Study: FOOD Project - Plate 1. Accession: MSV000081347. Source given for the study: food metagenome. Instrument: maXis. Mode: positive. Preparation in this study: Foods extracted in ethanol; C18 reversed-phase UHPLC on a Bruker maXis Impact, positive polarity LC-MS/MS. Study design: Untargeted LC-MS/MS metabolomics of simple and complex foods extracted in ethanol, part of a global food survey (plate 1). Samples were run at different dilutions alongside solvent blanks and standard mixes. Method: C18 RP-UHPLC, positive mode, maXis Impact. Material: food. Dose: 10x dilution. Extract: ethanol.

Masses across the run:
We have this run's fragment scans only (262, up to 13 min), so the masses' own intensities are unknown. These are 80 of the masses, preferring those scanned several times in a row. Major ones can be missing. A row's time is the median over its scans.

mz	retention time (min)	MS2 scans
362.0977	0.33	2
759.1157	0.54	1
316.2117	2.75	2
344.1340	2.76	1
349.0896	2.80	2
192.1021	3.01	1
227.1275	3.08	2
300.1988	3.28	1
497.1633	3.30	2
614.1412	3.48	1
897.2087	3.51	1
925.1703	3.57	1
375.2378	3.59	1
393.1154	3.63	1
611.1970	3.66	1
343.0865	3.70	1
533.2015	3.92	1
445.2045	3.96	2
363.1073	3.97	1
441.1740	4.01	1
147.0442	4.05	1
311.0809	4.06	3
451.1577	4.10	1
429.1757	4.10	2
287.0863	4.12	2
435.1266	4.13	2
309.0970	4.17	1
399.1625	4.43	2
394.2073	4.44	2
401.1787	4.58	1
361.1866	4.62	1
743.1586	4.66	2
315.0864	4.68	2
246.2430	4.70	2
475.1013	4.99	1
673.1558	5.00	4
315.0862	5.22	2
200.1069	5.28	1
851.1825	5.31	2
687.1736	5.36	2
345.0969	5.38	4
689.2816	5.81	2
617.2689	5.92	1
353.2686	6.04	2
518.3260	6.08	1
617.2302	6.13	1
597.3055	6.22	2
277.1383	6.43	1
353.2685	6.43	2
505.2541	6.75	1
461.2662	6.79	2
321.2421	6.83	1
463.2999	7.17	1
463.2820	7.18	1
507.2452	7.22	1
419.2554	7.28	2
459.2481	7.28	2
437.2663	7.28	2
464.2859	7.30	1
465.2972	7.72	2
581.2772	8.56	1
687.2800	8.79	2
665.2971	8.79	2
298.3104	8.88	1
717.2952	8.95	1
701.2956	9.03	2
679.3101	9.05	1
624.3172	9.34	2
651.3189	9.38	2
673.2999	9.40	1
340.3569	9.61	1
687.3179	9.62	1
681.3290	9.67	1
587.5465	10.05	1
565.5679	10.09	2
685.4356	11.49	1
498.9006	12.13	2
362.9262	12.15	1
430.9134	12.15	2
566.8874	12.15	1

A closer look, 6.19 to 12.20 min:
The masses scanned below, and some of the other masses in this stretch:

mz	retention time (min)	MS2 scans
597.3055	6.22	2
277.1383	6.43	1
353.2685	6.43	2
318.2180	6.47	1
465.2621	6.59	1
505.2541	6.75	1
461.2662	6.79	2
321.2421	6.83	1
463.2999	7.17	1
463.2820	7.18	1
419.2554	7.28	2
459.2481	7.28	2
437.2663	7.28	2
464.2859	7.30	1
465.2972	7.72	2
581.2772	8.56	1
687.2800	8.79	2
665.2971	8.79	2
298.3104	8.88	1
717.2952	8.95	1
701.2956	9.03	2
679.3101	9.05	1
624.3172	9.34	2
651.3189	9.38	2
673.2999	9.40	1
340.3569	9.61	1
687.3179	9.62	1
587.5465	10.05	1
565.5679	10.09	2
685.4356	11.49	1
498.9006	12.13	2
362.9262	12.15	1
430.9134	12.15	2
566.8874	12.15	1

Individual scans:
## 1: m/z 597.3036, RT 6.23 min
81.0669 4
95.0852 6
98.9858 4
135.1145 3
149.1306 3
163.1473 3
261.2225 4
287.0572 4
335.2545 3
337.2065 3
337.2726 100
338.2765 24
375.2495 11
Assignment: Ion formula probably C27H50O12P+. Another ion of the same compound would help confirm this.

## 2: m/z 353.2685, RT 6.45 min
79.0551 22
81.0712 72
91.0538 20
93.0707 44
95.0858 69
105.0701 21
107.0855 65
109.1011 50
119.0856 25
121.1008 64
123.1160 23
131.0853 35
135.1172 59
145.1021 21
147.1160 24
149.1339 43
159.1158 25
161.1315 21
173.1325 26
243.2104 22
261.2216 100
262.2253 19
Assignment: A weak lead: MG 18:3, C21H36O4, [M+H]+. (p = 0.57).
Peaks: 79.0551 C6H7+ | 91.0538 C7H7+ | 93.0707 C7H9+ | 95.0858 C7H11+ | 105.0701 C8H9+ | 107.0855 C8H11+ | 109.1011 C8H13+ | 119.0856 C9H11+ | 121.1008 C9H13+ | 123.1160 C9H15+ | 131.0853 C10H11+ | 135.1172 C10H15+ | 145.1021 C11H13+ | 147.1160 C11H15+ | 173.1325 C13H17+ | 243.2104 C18H27+ | 261.2216 C18H29O+

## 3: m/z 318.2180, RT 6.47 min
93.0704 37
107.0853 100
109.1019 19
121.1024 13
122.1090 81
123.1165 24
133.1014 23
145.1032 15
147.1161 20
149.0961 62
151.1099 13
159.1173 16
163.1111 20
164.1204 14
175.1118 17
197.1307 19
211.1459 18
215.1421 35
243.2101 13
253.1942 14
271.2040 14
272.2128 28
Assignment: Neutral losses: CH2O2 to 272.2128. Tentative formulas, best first: C18H28N3O2+, score 0.63. The first would be C18H27N3O2 as [M+H]+. If C18H28N3O2+: assigned ions: 272.2128 C17H26N3+, 175.1118 C12H15O+, 163.1111 C11H15O+, 159.1173 C12H15+, 149.0961 C10H13O+, 147.1161 C11H15+, 133.1014 C10H13+, 123.1165 C9H15+, 109.1019 C8H13+, 107.0853 C8H11+, 93.0704 C7H9+. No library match.

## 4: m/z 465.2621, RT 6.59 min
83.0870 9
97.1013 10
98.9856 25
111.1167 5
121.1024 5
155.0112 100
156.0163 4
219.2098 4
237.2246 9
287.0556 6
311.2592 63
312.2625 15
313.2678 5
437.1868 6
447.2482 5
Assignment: Low-mass fragments fit 111.1167 C8H15+, 97.1013 C7H13+. No formula scored well. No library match.

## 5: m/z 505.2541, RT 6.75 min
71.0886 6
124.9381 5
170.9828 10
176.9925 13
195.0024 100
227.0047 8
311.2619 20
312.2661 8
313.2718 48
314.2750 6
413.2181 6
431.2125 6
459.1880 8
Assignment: A weak lead: LPG 16:1, C22H43O9P, [M+Na]+. Another ion of the same compound would help confirm this. (p = 0.53).
Peaks: 170.9828 C4H5NaO4P+ | 176.9925 C3H7NaO5P+ | 195.0024 C3H9NaO6P+

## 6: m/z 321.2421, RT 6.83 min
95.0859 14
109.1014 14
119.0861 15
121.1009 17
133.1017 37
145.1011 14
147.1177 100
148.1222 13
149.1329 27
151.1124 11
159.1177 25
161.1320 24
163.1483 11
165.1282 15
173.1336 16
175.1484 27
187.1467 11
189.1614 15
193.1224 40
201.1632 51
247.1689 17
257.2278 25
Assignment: Likely formula C20H32O3 ([M+H]+, ion C20H33O3+). (p = 0.84).
Peaks: 95.0859 C7H11+ | 109.1014 C8H13+ | 119.0861 C9H11+ | 121.1009 C9H13+ | 133.1017 C10H13+ | 145.1011 C11H13+ | 147.1177 C11H15+ | 149.1329 C11H17+ | 151.1124 C10H15O+ | 159.1177 C12H15+ | 161.1320 C12H17+ | 163.1483 C12H19+ | 165.1282 C11H17O+ | 173.1336 C13H17+ | 175.1484 C13H19+ | 193.1224 C12H17O2+ | 201.1632 C15H21+ | 247.1689 C16H23O2+

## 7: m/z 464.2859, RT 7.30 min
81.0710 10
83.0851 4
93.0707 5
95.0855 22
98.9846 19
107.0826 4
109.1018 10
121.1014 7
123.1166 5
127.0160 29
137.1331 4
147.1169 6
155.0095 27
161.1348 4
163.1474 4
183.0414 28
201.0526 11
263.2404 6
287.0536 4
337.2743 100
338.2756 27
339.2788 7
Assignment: Low-mass fragments fit 147.1169 C11H15+, 123.1166 C9H15+, 121.1014 C9H13+, 109.1018 C8H13+, 95.0855 C7H11+. No formula scored well. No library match.

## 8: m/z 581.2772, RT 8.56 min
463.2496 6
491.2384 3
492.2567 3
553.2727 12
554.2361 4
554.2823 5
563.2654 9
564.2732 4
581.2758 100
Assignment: Likely formula C34H36N4O5 ([M+H]+, ion C34H37N4O5+).

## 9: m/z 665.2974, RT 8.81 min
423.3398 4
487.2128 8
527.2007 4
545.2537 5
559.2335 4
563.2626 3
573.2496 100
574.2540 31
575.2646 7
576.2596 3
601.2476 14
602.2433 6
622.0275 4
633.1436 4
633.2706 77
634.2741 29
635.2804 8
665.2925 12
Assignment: Neutral losses: CH4O to 633.2706. Tentative formulas, best first: C38H41N4O7+, score 0.09. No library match.

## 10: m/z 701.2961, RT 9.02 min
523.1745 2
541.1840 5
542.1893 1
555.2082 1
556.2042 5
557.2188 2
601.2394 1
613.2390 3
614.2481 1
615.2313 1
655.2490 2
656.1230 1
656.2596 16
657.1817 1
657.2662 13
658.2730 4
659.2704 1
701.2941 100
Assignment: Ion formula probably C39H42N4NaO7+. Another ion of the same compound would help confirm this. (p = 0.68).
Peaks: 541.1840 C31H26N4NaO4+ | 556.2042 C29H31N3NaO7+ | 656.2596 C37H37N4NaO6+• | 701.2941 C39H42N4NaO7+ (precursor)

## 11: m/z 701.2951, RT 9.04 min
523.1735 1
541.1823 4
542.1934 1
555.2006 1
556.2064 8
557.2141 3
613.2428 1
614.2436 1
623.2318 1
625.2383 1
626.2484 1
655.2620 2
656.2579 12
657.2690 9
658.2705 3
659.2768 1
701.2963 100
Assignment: Ion formula probably C39H42N4NaO7+. Another ion of the same compound would help confirm this. (p = 0.69).
Peaks: 541.1823 C28H28N3NaO7+• | 555.2006 C32H28N4NaO4+ | 701.2963 C39H42N4NaO7+ (precursor)

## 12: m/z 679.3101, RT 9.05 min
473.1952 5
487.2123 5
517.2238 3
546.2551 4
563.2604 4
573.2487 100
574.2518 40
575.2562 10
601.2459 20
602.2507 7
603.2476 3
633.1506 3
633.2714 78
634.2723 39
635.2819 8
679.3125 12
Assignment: Likely formula C39H42N4O7 ([M+H]+, ion C39H43N4O7+). (p = 0.70).
Peaks: 473.1952 C29H29O6+ | 573.2487 C35H33N4O4+ | 601.2459 C36H33N4O5+ | 633.2714 C37H37N4O6+ | 679.3125 C39H43N4O7+ (precursor)

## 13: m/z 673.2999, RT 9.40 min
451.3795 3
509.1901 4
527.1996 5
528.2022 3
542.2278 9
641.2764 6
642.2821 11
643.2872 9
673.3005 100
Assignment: Likely formula C38H42N4O6 ([M+Na]+, ion C38H42N4NaO6+). Another ion of the same compound would help confirm this. (p = 0.90).
Peaks: 641.2764 C37H38N4NaO5+ | 642.2821 C37H39N4NaO5+• | 673.3005 C38H42N4NaO6+ (precursor)

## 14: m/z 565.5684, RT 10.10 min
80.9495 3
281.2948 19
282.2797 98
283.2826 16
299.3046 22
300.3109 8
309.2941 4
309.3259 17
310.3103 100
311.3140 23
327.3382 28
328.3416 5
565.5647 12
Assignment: [M+H]+ of C36H72N2O2; probably N-[2-(hexadecanoylamino)ethyl]octadecanamide, CCCCCCCCCCCCCCCCCC(=O)NCCNC(=O)CCCCCCCCCCCCCCC or a near isomer. (p = 0.73). Class: Fatty Acyls.
Peaks: 281.2948 C18H37N2+ | 282.2797 C18H36NO+ | 309.3259 C20H41N2+ | 310.3103 C20H40NO+ | 327.3382 C20H43N2O+ | 565.5647 C36H73N2O2+ (precursor)

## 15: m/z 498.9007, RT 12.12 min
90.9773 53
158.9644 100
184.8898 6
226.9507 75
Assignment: Reads as salt cluster ion. (p = 0.96)

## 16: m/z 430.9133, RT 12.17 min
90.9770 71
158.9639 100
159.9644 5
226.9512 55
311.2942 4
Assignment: Reads as salt cluster ion. (p = 0.80)

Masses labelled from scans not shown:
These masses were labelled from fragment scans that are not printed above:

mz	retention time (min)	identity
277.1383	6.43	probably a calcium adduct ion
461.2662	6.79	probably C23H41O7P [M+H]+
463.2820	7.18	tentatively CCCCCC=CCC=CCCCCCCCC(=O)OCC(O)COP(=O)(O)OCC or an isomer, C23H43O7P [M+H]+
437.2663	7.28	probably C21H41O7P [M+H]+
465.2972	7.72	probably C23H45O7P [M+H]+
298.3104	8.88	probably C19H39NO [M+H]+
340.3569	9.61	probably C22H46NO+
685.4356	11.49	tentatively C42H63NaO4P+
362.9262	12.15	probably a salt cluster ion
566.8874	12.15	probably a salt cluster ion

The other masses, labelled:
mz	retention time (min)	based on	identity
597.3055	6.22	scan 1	tentatively C27H50O12P+
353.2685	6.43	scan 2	tentatively MG 18:3, C21H36O4 [M+H]+
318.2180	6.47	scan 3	unknown
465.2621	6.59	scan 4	unknown
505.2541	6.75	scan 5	tentatively LPG 16:1, C22H43O9P [M+Na]+
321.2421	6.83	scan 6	probably C20H32O3 [M+H]+
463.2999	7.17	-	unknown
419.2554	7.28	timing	probably [M+H-H2O]+ of the molecule that gives 437.2663 (C21H41O7P)
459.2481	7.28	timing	probably [M+Na]+ of the molecule that gives 437.2663 (C21H41O7P)
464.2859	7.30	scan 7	unknown
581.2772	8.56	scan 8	probably C34H36N4O5 [M+H]+
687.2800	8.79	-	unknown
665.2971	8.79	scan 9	unknown
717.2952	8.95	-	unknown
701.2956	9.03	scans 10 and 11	tentatively C39H42N4NaO7+
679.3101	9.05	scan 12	probably C39H42N4O7 [M+H]+
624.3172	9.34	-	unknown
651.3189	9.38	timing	probably [M+H]+ of the molecule that gives 673.2999 (C38H42N4O6)
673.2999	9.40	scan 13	probably C38H42N4O6 [M+Na]+
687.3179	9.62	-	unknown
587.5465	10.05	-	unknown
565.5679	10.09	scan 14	likely N-[2-(hexadecanoylamino)ethyl]octadecanamide or an isomer, C36H72N2O2 [M+H]+, usually a lab contaminant
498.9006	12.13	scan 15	probably a salt cluster ion
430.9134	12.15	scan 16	probably a salt cluster ion

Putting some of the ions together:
- At 7.28 min, 3 masses probably come from one molecule, C21H41O7P: 437.2663 [M+H]+, 459.2481 [M+Na]+ and 419.2554 [M+H-H2O]+.
- At 9.40 min, 2 masses probably come from one molecule, C38H42N4O6: 673.2999 [M+Na]+ and 651.3189 [M+H]+.